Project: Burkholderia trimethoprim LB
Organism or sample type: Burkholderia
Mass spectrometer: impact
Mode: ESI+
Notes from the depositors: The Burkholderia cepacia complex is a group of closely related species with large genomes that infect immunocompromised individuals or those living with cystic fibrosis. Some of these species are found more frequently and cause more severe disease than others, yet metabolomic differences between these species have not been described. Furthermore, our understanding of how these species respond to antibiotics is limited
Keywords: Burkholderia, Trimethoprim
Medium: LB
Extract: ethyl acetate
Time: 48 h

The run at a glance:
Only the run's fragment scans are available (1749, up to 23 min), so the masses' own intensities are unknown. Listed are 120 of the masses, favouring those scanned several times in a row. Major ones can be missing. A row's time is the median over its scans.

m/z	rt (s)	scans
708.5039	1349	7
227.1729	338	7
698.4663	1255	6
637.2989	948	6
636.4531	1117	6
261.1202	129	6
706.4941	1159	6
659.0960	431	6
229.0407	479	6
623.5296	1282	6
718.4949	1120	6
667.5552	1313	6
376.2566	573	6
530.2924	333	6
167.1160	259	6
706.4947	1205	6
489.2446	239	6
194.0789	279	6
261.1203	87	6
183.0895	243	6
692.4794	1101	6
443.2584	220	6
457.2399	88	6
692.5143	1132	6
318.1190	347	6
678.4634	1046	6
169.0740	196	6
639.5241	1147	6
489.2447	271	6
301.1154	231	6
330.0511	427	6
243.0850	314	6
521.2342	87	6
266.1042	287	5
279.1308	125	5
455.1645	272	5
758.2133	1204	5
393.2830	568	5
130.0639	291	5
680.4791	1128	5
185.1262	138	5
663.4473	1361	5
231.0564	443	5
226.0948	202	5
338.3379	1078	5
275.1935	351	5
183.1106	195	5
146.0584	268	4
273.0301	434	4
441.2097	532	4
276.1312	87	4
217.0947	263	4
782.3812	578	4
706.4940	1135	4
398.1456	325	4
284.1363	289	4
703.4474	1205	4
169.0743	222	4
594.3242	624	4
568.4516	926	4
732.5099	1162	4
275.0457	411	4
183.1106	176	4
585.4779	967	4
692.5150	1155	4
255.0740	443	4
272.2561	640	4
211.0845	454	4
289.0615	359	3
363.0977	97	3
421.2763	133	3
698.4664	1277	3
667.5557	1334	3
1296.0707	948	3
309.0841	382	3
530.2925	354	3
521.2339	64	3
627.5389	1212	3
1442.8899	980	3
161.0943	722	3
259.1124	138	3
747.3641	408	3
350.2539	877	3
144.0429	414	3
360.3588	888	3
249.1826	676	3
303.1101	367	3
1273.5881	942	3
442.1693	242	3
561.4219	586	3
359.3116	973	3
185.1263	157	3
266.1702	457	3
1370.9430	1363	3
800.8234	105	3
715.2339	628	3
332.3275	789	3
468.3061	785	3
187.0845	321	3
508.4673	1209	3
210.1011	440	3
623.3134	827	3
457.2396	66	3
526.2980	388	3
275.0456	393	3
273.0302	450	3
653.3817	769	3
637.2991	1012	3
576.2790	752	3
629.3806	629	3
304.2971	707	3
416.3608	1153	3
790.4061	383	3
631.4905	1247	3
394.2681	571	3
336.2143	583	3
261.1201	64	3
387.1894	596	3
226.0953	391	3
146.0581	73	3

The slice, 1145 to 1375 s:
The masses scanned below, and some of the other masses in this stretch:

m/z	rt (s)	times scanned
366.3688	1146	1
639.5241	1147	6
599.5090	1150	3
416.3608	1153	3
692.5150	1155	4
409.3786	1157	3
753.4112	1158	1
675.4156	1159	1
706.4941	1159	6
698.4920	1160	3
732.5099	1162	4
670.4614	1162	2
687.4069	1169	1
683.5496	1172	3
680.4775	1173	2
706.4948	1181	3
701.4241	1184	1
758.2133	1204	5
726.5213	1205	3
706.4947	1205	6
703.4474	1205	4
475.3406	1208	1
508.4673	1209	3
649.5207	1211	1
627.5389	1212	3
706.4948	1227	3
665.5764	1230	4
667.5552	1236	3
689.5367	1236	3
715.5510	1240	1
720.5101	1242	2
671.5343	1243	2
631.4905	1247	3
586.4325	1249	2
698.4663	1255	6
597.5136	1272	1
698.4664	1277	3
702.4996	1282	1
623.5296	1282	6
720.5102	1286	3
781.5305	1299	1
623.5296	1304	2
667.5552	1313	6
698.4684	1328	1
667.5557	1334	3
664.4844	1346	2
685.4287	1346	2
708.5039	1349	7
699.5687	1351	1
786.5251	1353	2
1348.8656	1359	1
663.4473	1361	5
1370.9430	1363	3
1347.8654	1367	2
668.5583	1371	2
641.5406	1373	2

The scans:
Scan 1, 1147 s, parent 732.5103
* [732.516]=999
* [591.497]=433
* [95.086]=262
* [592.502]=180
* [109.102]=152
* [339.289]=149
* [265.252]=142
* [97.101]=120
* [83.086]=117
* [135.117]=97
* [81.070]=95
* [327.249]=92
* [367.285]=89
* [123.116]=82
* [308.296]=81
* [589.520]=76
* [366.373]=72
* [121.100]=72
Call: C39H75NO9P+; most likely C39H74NO9P as [M+H]+. No structure assigned. Likely class: Glycerophospholipids.
Peak formulas, by exact mass: 81.070 C6H9+; 83.086 C6H11+; 95.086 C7H11+; 97.101 C7H13+; 109.102 C8H13+; 121.100 C9H13+; 123.116 C9H15+; 135.117 C10H15+; 265.252 C18H33O+; 308.296 C20H38NO+; 339.289 C21H39O3+; 366.373 C24H48NO+; 367.285 C22H39O4+; 589.520 C38H69O4+ (loss of CH6NO5P); 591.497 C37H67O5+ (loss of C2H8NO4P); 732.516 C39H75NO9P+ (precursor)

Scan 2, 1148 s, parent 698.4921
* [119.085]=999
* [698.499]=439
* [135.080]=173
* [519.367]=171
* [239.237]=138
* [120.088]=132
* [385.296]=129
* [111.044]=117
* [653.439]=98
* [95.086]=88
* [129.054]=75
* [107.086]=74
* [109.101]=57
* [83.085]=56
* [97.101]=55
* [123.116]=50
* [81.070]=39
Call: Candidate ion formulas, none certain: C42H68NO7+ 0.76. The first would be C42H67NO7 as [M+H]+. If C42H68NO7+: peaks explained: 653.439 C40H61O7+, 519.367 C31H51O6+, 385.296 C22H41O5+, 239.237 C16H31O+, 135.080 C9H11O+, 129.054 C6H9O3+, 123.116 C9H15+, 119.085 C9H11+, 111.044 C6H7O2+, 109.101 C8H13+, 107.086 C8H11+, 97.101 C7H13+, 95.086 C7H11+, 83.085 C6H11+.

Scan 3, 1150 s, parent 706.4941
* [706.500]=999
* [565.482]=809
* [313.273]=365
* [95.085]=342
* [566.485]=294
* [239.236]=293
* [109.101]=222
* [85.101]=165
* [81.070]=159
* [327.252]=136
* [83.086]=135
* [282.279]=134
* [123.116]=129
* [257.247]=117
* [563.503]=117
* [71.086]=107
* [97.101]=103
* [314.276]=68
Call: [M+H]+ of C37H72NO9P; a weak lead is CCCCCCCCCCCCCCCC(=O)NCCOP(=O)(O)OCC(COC(=O)CCCCC)OC(=O)CCCCCCCCC or something close to it. Likely class: Glycerophospholipids.
Peak formulas, by exact mass: 71.086 C5H11+; 81.070 C6H9+; 83.086 C6H11+; 85.101 C6H13+; 95.085 C7H11+; 97.101 C7H13+; 109.101 C8H13+; 123.116 C9H15+; 239.236 C16H31O+; 257.247 C16H33O2+; 282.279 C18H36NO+; 313.273 C19H37O3+; 327.252 C19H35O4+; 563.503 C36H67O4+ (loss of CH6NO5P); 565.482 C35H65O5+ (loss of C2H8NO4P); 706.500 C37H73NO9P+ (precursor)

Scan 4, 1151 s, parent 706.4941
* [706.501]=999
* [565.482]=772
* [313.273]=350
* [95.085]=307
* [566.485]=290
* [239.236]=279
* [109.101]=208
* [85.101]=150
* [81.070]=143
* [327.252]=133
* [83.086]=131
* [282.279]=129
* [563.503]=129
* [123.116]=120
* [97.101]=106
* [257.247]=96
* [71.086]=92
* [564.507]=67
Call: [M+H]+ of C37H72NO9P; a weak lead is CCCCCCCCCCCCCCCC(=O)NCCOP(=O)(O)OCC(COC(=O)CCCCC)OC(=O)CCCCCCCCC or something close to it. Likely class: Glycerophospholipids.
Peak formulas, by exact mass: 71.086 C5H11+; 81.070 C6H9+; 83.086 C6H11+; 85.101 C6H13+; 95.085 C7H11+; 97.101 C7H13+; 109.101 C8H13+; 123.116 C9H15+; 239.236 C16H31O+; 257.247 C16H33O2+; 282.279 C18H36NO+; 313.273 C19H37O3+; 327.252 C19H35O4+; 563.503 C36H67O4+ (loss of CH6NO5P); 565.482 C35H65O5+ (loss of C2H8NO4P); 706.501 C37H73NO9P+ (precursor)

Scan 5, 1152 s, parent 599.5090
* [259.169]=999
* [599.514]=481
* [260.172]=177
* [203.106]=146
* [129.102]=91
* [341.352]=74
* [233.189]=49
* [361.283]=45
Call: Candidate ion formulas, none certain: C38H67N2O3+ 0.77. The first would be C38H66N2O3 as [M+H]+. If C38H67N2O3+: fragment formulas: 361.283 C22H37N2O2+, 341.352 C21H45N2O+, 259.169 C17H23O2+, 233.189 C16H25O+, 203.106 C13H15O2+, 129.102 C6H13N2O+.

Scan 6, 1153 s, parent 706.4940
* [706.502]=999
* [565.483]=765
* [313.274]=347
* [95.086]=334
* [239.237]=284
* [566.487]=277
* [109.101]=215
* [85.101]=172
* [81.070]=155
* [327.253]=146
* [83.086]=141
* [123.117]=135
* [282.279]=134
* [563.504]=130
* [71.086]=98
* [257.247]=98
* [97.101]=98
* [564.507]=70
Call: [M+H]+ of C37H72NO9P; a weak lead is CCCCCCCCCCCCCCCC(=O)NCCOP(=O)(O)OCC(COC(=O)CCCCC)OC(=O)CCCCCCCCC or something close to it. Likely class: Glycerophospholipids.
Peak formulas, by exact mass: 71.086 C5H11+; 81.070 C6H9+; 83.086 C6H11+; 85.101 C6H13+; 95.086 C7H11+; 97.101 C7H13+; 109.101 C8H13+; 123.117 C9H15+; 239.237 C16H31O+; 257.247 C16H33O2+; 282.279 C18H36NO+; 313.274 C19H37O3+; 327.253 C19H35O4+; 563.504 C36H67O4+ (loss of CH6NO5P); 565.483 C35H65O5+ (loss of C2H8NO4P); 706.502 C37H73NO9P+ (precursor)

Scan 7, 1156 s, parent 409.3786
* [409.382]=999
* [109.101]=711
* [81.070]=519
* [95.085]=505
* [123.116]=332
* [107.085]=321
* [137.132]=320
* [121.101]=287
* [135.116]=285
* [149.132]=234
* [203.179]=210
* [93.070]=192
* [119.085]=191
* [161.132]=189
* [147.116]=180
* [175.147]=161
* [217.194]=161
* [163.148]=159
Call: C30H49+; most likely C30H50O as [M+H-H2O]+. No structure assigned. This scan alone may not settle the call.
Peak formulas, by exact mass: 81.070 C6H9+; 93.070 C7H9+; 95.085 C7H11+; 107.085 C8H11+; 109.101 C8H13+; 119.085 C9H11+; 121.101 C9H13+; 123.116 C9H15+; 135.116 C10H15+; 137.132 C10H17+; 147.116 C11H15+; 149.132 C11H17+; 161.132 C12H17+; 163.148 C12H19+; 175.147 C13H19+; 203.179 C15H23+; 217.194 C16H25+ (loss of C14H24); 409.382 C30H49+ (precursor)

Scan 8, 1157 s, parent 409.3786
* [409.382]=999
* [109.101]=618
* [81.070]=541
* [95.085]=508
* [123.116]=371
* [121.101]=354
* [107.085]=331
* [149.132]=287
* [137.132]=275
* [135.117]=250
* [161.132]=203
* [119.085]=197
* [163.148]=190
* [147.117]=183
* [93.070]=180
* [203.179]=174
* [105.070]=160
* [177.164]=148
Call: C30H49+; most likely C30H50O as [M+H-H2O]+. No structure assigned. This scan alone may not settle the call.
Peak formulas, by exact mass: 81.070 C6H9+; 93.070 C7H9+; 95.085 C7H11+; 105.070 C8H9+; 107.085 C8H11+; 109.101 C8H13+; 119.085 C9H11+; 121.101 C9H13+; 123.116 C9H15+; 135.117 C10H15+; 137.132 C10H17+; 147.117 C11H15+; 149.132 C11H17+; 161.132 C12H17+; 163.148 C12H19+; 177.164 C13H21+; 203.179 C15H23+; 409.382 C30H49+ (precursor)

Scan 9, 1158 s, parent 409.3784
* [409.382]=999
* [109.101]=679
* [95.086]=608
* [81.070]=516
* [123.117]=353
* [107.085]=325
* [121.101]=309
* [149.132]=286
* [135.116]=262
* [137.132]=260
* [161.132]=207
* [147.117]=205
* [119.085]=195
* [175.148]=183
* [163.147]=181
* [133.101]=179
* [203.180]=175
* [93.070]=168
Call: C30H49+; most likely C30H50O as [M+H-H2O]+. No structure assigned. This scan alone may not settle the call.
Peak formulas, by exact mass: 81.070 C6H9+; 93.070 C7H9+; 95.086 C7H11+; 107.085 C8H11+; 109.101 C8H13+; 119.085 C9H11+; 121.101 C9H13+; 123.117 C9H15+; 133.101 C10H13+; 135.116 C10H15+; 137.132 C10H17+; 147.117 C11H15+; 149.132 C11H17+; 161.132 C12H17+; 163.147 C12H19+; 175.148 C13H19+; 203.180 C15H23+; 409.382 C30H49+ (precursor)

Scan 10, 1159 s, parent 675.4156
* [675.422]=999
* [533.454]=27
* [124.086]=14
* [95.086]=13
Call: Ion formula probably C40H60NaO7+. This scan alone may not settle the call.

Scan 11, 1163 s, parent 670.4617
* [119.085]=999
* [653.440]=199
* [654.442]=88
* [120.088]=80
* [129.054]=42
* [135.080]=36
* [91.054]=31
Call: Ion formula probably C40H64NO7+.
Peak formulas, by exact mass: 119.085 C9H11+; 129.054 C6H9O3+; 653.440 C40H61O7+ (loss of NH3)

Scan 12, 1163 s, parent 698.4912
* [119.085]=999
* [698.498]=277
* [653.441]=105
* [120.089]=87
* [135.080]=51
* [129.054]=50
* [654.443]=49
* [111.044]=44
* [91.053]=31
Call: C42H68NO7+; most likely C42H64O7 as [M+NH4]+. No structure assigned. This scan alone may not settle the call.
Chance of each structure for C42H64O7 [M+NH4]+: CCCCCCCCCCCCCCCCCC(=O)OCC(O)C1OC(c2ccc(C)c(C)c2)OC2COC(c3ccc(C)c(C)c3)OC21 (0.29); not listed (0.71)
Peak formulas, by exact mass: 111.044 C6H7O2+; 119.085 C9H11+; 129.054 C6H9O3+; 135.080 C9H11O+; 653.441 C40H61O7+ (loss of C2H7N); 698.498 C42H68NO7+ (precursor)

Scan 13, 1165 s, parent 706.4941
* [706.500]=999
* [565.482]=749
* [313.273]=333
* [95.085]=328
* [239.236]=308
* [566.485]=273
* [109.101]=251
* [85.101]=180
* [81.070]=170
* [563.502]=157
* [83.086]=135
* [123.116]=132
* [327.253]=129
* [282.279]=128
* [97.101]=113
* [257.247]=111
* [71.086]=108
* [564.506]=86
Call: [M+H]+ of C37H72NO9P; a weak lead is CCCCCCCCCCCCCCCC(=O)NCCOP(=O)(O)OCC(COC(=O)CCCCC)OC(=O)CCCCCCCCC or something close to it. Likely class: Glycerophospholipids.
Peak formulas, by exact mass: 71.086 C5H11+; 81.070 C6H9+; 83.086 C6H11+; 85.101 C6H13+; 95.085 C7H11+; 97.101 C7H13+; 109.101 C8H13+; 123.116 C9H15+; 239.236 C16H31O+; 257.247 C16H33O2+; 282.279 C18H36NO+; 313.273 C19H37O3+; 327.253 C19H35O4+; 563.502 C36H67O4+ (loss of CH6NO5P); 565.482 C35H65O5+ (loss of C2H8NO4P); 706.500 C37H73NO9P+ (precursor)

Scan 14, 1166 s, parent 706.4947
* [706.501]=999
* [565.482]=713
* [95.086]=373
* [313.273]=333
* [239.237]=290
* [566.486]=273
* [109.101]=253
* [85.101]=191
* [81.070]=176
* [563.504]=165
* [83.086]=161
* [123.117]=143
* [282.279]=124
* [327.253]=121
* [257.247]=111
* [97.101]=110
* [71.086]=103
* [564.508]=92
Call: [M+H]+ of C37H72NO9P; a weak lead is CCCCCCCCCCCCCCCC(=O)NCCOP(=O)(O)OCC(COC(=O)CCCCC)OC(=O)CCCCCCCCC or something close to it. Likely class: Glycerophospholipids.
Peak formulas, by exact mass: 71.086 C5H11+; 81.070 C6H9+; 83.086 C6H11+; 85.101 C6H13+; 95.086 C7H11+; 97.101 C7H13+; 109.101 C8H13+; 123.117 C9H15+; 239.237 C16H31O+; 257.247 C16H33O2+; 282.279 C18H36NO+; 313.273 C19H37O3+; 327.253 C19H35O4+; 563.504 C36H67O4+ (loss of CH6NO5P); 565.482 C35H65O5+ (loss of C2H8NO4P); 706.501 C37H73NO9P+ (precursor)

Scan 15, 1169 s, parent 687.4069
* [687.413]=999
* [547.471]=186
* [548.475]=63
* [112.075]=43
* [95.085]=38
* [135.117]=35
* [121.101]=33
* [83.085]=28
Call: Small ions: 135.117 C10H15+, 121.101 C9H13+, 95.085 C7H11+, 83.085 C6H11+.

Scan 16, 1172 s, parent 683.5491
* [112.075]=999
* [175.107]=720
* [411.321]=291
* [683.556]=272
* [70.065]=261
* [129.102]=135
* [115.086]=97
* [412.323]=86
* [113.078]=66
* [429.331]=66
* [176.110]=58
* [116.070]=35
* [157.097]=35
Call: C39H75N2O7+; most likely C39H74N2O7 as [M+H]+. No structure assigned. Likely class: Carboxylic acids and derivatives.
Peak formulas, by exact mass: 70.065 C4H8N+; 112.075 C6H10NO+; 115.086 C5H11N2O+; 129.102 C6H13N2O+; 175.107 C7H15N2O3+; 411.321 C23H43N2O4+; 429.331 C23H45N2O5+; 683.556 C39H75N2O7+ (precursor)

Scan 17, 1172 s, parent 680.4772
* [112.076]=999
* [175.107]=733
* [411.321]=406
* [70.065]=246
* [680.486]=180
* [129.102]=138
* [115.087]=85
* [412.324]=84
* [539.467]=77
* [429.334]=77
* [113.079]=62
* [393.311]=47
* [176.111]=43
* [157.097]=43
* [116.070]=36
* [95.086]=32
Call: Small ions: 115.087 C5H11N2O+, 112.076 C6H10NO+, 70.065 C4H8N+.

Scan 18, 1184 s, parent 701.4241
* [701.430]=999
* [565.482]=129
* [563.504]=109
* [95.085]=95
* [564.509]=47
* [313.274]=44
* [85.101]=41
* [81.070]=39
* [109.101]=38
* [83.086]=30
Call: Small ions: 109.101 C8H13+, 95.085 C7H11+, 85.101 C6H13+, 81.070 C6H9+.

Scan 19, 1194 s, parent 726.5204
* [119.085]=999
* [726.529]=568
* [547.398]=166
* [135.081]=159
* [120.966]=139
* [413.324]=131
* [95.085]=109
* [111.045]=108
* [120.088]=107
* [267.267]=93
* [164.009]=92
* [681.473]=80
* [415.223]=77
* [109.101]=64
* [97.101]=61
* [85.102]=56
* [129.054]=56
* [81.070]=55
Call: Small ions: 135.081 C9H11O+, 119.085 C9H11+, 109.101 C8H13+, 97.101 C7H13+, 95.085 C7H11+, 85.102 C6H13+, 81.070 C6H9+.

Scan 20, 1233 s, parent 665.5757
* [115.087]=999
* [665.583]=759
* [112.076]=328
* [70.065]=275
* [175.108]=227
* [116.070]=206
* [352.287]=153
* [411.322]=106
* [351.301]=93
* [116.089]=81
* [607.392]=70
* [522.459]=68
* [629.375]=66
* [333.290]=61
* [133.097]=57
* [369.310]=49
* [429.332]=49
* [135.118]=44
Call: C40H77N2O5+; most likely C40H76N2O5 as [M+H]+. No structure assigned. Likely class: Carboxylic acids and derivatives.
Chance of each structure for C40H76N2O5 [M+H]+: CCCCCCCCCCCCCC(CC(=O)NC(CCCN)C(=O)O)OC(=O)CCCCCCCCCC1CC1CCCCCC (0.18); CCCCCCCCCC=CCCCCCCCC(=O)OC(CCCCCCCC)CCCCCCC(=O)NC(CCCN)C(=O)O (0.09); CCCCCCC=CCCCCCCCC(=O)OC(CCCCCCCCCC)CCCCCCCC(=O)NC(CCCN)C(=O)O (0.06); CCCCCCCCC=CCCCC(CCCCCCCC(=O)NC(CCCN)C(=O)O)OC(=O)CCCCCCCCCCCC (0.06); not listed (0.61)
Peak formulas, by exact mass: 70.065 C4H8N+; 112.076 C6H10NO+; 115.087 C5H11N2O+; 116.070 C5H10NO2+; 133.097 C5H13N2O2+; 135.118 C10H15+; 175.108 C7H15N2O3+; 333.290 C21H37N2O+; 351.301 C21H39N2O2+; 352.287 C24H36N2+•; 369.310 C21H41N2O3+; 411.322 C23H43N2O4+; 429.332 C23H45N2O5+; 665.583 C40H77N2O5+ (precursor)

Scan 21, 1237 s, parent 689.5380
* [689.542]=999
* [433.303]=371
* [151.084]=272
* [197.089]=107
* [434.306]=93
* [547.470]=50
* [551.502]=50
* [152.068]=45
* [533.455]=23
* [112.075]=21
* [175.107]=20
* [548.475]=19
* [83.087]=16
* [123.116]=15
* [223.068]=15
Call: C39H74N2NaO6+; most likely C39H74N2O6 as [M+Na]+. No structure assigned. Likely class: Carboxylic acids and derivatives.
Peak formulas, by exact mass: 112.075 C6H10NO+; 123.116 C9H15+; 151.084 C6H12N2NaO+; 152.068 C6H11NNaO2+; 175.107 C7H15N2O3+; 197.089 C7H14N2NaO3+; 433.303 C23H42N2NaO4+; 689.542 C39H74N2NaO6+ (precursor)

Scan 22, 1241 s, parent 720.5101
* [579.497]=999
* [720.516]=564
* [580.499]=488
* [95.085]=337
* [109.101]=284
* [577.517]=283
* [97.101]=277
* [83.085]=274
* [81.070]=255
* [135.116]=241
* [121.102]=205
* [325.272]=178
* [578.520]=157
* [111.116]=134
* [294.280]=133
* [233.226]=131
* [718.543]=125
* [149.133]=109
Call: A weak lead: PE 33:1;O, C38H74NO9P, [M+H]+.
Peak formulas, by exact mass: 81.070 C6H9+; 83.085 C6H11+; 95.085 C7H11+; 97.101 C7H13+; 109.101 C8H13+; 111.116 C8H15+; 121.102 C9H13+; 135.116 C10H15+; 149.133 C11H17+; 233.226 C17H29+; 294.280 C19H36NO+; 325.272 C20H37O3+; 577.517 C37H69O4+ (loss of CH6NO5P); 579.497 C36H67O5+ (loss of C2H8NO4P); 720.516 C38H75NO9P+ (precursor)

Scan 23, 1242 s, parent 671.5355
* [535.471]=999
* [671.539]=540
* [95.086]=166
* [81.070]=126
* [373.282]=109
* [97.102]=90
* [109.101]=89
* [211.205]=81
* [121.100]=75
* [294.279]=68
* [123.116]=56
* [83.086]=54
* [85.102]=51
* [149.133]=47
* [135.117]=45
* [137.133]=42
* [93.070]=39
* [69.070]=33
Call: Small ions: 123.116 C9H15+, 121.100 C9H13+, 109.101 C8H13+, 97.102 C7H13+, 95.086 C7H11+, 85.102 C6H13+, 83.086 C6H11+, 81.070 C6H9+.

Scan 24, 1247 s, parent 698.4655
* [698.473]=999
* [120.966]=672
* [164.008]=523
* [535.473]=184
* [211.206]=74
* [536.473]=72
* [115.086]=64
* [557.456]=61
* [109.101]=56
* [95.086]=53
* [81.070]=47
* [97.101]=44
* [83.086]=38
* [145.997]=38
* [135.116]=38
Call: The ion is C36H70NNaO8P+. Likely class: Glycerophospholipids.
Peak formulas, by exact mass: 81.070 C6H9+; 83.086 C6H11+; 95.086 C7H11+; 97.101 C7H13+; 109.101 C8H13+; 145.997 C2H6NNaO3P+; 164.008 C2H8NNaO4P+; 211.206 C14H27O+; 535.473 C34H63O4+ (loss of C2H7NNaO4P); 698.473 C36H70NNaO8P+ (precursor)

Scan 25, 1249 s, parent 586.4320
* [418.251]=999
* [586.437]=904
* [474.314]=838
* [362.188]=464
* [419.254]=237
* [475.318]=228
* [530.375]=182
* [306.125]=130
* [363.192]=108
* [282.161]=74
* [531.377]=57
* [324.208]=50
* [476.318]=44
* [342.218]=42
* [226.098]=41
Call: C36H61NO3P+; most likely C36H60NO3P as [M+H]+. No structure assigned. Likely class: Benzene and substituted derivatives.
Chance of each structure for C36H60NO3P [M+H]+: CCCCN(CCCC)P(=O)(Oc1ccc(C(C)(C)C)cc1C(C)(C)C)Oc1ccc(C(C)(C)C)cc1C(C)(C)C (in silico) (0.11); CC(C)(C)c1cc(C(C)(C)C)c(OP(N)(=O)Oc2c(C(C)(C)C)cc(C(C)(C)C)cc2C(C)(C)C)c(C(C)(C)C)c1 (in silico) (0.03); not listed (0.86)
Peak formulas, by exact mass: 306.125 C16H21NO3P+; 342.218 C18H33NO3P+; 362.188 C20H29NO3P+; 418.251 C24H37NO3P+ (loss of C12H24); 474.314 C28H45NO3P+ (loss of C8H16); 530.375 C32H53NO3P+ (loss of C4H8); 586.437 C36H61NO3P+ (precursor)

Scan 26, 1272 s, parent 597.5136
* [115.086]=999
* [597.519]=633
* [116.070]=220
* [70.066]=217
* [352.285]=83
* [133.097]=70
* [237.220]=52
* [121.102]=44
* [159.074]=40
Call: [M+H]+ of C35H68N2O5; a weak lead is 5-amino-2-(9-undecanoyloxynonadecanoylamino)pentanoic acid, CCCCCCCCCCC(=O)OC(CCCCCCCCCC)CCCCCCCC(=O)NC(CCCN)C(=O)O or something close to it. Likely class: Carboxylic acids and derivatives.
Peak formulas, by exact mass: 70.066 C4H8N+; 115.086 C5H11N2O+; 116.070 C5H10NO2+; 121.102 C9H13+; 133.097 C5H13N2O2+; 237.220 C16H29O+; 352.285 C21H38NO3+; 597.519 C35H69N2O5+ (precursor)

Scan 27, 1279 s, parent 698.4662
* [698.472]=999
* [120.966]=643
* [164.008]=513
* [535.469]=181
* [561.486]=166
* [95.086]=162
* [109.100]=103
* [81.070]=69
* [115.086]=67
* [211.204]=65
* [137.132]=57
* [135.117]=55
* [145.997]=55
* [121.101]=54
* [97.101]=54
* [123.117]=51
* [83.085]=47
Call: The ion is C36H70NNaO8P+. Likely class: Glycerophospholipids.
Peak formulas, by exact mass: 81.070 C6H9+; 83.085 C6H11+; 95.086 C7H11+; 97.101 C7H13+; 109.100 C8H13+; 121.101 C9H13+; 123.117 C9H15+; 135.117 C10H15+; 137.132 C10H17+; 145.997 C2H6NNaO3P+; 164.008 C2H8NNaO4P+; 211.204 C14H27O+; 561.486 C34H66NaO4+ (loss of C2H4NO4P); 698.472 C36H70NNaO8P+ (precursor)

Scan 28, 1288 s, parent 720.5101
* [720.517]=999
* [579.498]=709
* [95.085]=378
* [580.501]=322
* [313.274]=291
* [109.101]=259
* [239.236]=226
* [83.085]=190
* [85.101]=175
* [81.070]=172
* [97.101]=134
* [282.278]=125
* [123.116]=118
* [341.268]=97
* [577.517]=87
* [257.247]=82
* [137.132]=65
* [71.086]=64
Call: Ion formula probably C38H75NO9P+.
Peak formulas, by exact mass: 71.086 C5H11+; 81.070 C6H9+; 83.085 C6H11+; 85.101 C6H13+; 95.085 C7H11+; 97.101 C7H13+; 109.101 C8H13+; 123.116 C9H15+; 137.132 C10H17+; 239.236 C16H31O+; 257.247 C16H33O2+; 282.278 C18H36NO+; 313.274 C19H37O3+; 341.268 C20H37O4+; 577.517 C37H69O4+ (loss of CH6NO5P); 579.498 C36H67O5+ (loss of C2H8NO4P); 720.517 C38H75NO9P+ (precursor)

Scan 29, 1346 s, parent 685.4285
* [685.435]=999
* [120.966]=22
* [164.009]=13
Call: The ion is C42H63NaO4P+. Another ion of the same compound would help confirm this.

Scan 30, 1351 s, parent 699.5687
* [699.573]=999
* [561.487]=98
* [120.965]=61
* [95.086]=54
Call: Ion formula probably C40H77N2O7+. What was isolated is the M+2 isotope of that ion.

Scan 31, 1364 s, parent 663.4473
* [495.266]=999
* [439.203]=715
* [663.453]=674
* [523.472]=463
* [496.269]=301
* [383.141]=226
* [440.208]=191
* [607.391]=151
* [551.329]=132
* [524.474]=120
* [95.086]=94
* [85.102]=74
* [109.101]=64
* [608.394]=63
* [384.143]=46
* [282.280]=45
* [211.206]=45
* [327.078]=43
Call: [M+H]+ of C42H63O4P, probably Tris(2,4-di-tert-butylphenyl)phosphate, CC(C)(C)c1ccc(OP(=O)(Oc2ccc(C(C)(C)C)cc2C(C)(C)C)Oc2ccc(C(C)(C)C)cc2C(C)(C)C)c(C(C)(C)C)c1. Likely class: Organic phosphoric acids and derivatives.
Chance of each structure for C42H63O4P [M+H]+: Tris(2,4-di-tert-butylphenyl)phosphate, CC(C)(C)c1ccc(OP(=O)(Oc2ccc(C(C)(C)C)cc2C(C)(C)C)Oc2ccc(C(C)(C)C)cc2C(C)(C)C)c(C(C)(C)C)c1 (0.80); not listed (0.20)
Peak formulas, by exact mass: 85.102 C6H13+; 95.086 C7H11+; 109.101 C8H13+; 211.206 C14H27O+; 383.141 C22H24O4P+; 439.203 C26H32O4P+; 495.266 C30H40O4P+ (loss of C12H24); 551.329 C34H48O4P+ (loss of C8H16); 607.391 C38H56O4P+ (loss of C4H8); 663.453 C42H64O4P+ (precursor)

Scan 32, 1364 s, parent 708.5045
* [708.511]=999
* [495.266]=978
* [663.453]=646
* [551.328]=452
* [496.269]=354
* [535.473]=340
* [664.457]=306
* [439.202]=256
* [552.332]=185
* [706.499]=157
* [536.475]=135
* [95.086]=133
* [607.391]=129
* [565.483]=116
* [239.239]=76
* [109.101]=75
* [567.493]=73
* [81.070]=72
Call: Precursor loses C2H7N to 663.453. Small ions: 109.101 C8H13+, 95.086 C7H11+, 81.070 C6H9+.

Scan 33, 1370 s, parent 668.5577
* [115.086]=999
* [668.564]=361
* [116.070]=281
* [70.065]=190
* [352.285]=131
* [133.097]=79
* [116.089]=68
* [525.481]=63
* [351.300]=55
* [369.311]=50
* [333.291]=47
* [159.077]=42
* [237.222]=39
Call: C39H75N2O6+; most likely C39H74N2O6 as [M+H]+. No structure assigned. Likely class: Carboxylic acids and derivatives. What was isolated is the M+1 isotope of that ion.

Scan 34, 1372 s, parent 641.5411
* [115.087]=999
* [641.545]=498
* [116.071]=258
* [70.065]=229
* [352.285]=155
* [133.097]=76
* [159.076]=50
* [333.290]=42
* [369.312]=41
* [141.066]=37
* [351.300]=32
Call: C37H73N2O6+; most likely C37H72N2O6 as [M+H]+. No structure assigned. Likely class: Carboxylic acids and derivatives.
Peak formulas, by exact mass: 70.065 C4H8N+; 115.087 C5H11N2O+; 116.071 C5H10NO2+; 133.097 C5H13N2O2+; 159.076 C6H11N2O3+; 333.290 C21H37N2O+; 352.285 C21H38NO3+; 369.312 C21H41N2O3+; 641.545 C37H73N2O6+ (precursor)

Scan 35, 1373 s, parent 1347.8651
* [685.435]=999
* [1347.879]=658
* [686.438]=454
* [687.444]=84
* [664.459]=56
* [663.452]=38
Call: Ion formula probably C84H126NaO8P2+. Another ion of the same compound would help confirm this. Much of the strong signal is not assigned to this ion.

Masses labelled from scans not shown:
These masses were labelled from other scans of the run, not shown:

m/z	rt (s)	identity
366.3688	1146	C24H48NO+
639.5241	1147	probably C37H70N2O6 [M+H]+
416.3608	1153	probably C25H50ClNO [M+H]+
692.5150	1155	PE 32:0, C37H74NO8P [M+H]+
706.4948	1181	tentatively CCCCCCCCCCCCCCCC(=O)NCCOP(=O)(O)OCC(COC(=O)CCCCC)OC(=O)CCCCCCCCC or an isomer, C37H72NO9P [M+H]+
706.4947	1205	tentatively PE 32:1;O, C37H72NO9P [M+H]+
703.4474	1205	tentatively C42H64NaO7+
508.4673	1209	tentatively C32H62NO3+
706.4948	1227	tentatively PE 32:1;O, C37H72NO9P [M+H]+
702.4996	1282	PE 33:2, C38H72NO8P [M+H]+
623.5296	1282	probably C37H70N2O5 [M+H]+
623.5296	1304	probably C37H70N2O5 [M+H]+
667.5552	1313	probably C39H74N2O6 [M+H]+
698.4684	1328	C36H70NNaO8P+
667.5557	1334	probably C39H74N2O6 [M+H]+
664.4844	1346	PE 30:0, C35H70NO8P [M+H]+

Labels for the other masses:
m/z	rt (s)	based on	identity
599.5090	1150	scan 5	no label
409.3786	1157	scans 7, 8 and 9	probably C30H50O [M+H-H2O]+
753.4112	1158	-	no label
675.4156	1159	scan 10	tentatively C40H60NaO7+
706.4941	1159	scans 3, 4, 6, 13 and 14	tentatively CCCCCCCCCCCCCCCC(=O)NCCOP(=O)(O)OCC(COC(=O)CCCCC)OC(=O)CCCCCCCCC or an isomer, C37H72NO9P [M+H]+
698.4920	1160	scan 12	probably C42H64O7 [M+NH4]+
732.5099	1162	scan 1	probably C39H74NO9P [M+H]+
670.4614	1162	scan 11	tentatively C40H64NO7+
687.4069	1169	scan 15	no label
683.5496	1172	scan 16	probably C39H74N2O7 [M+H]+
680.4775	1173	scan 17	no label
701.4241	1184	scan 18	no label
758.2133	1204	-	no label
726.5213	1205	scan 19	no label
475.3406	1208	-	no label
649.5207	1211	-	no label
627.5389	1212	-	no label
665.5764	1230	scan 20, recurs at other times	probably C40H76N2O5 [M+H]+ (perhaps background, or a peak's tail)
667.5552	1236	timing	probably [M+H]+ of the molecule that gives 689.5367 (C39H74N2O6)
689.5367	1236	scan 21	probably C39H74N2O6 [M+Na]+
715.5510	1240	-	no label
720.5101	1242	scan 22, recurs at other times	tentatively PE 33:1;O, C38H74NO9P [M+H]+ (perhaps background, or a peak's tail)
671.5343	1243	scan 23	no label
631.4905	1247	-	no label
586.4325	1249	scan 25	probably C36H60NO3P [M+H]+
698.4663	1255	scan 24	C36H70NNaO8P+
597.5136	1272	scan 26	tentatively 5-amino-2-(9-undecanoyloxynonadecanoylamino)pentanoic acid or an isomer, C35H68N2O5 [M+H]+
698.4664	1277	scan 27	C36H70NNaO8P+
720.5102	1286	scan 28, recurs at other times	tentatively C38H75NO9P+ (perhaps background, or a peak's tail)
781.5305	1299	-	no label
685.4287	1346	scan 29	probably C42H63NaO4P+
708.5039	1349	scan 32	no label
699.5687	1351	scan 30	perhaps an isotope peak of C40H77N2O7+
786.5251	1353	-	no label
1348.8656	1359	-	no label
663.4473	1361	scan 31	likely Tris(2,4-di-tert-butylphenyl)phosphate, C42H63O4P [M+H]+, usually a lab contaminant
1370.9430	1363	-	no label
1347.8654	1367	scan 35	tentatively C84H126NaO8P2+ (the spectrum may be mixed)
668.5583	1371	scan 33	perhaps an isotope peak of C39H75N2O6+
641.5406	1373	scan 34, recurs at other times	probably C37H72N2O6 [M+H]+ (perhaps background, or a peak's tail)

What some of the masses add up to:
- At 1236 s, 2 masses probably come from one molecule, C39H74N2O6: 689.5367 [M+Na]+ and 667.5552 [M+H]+.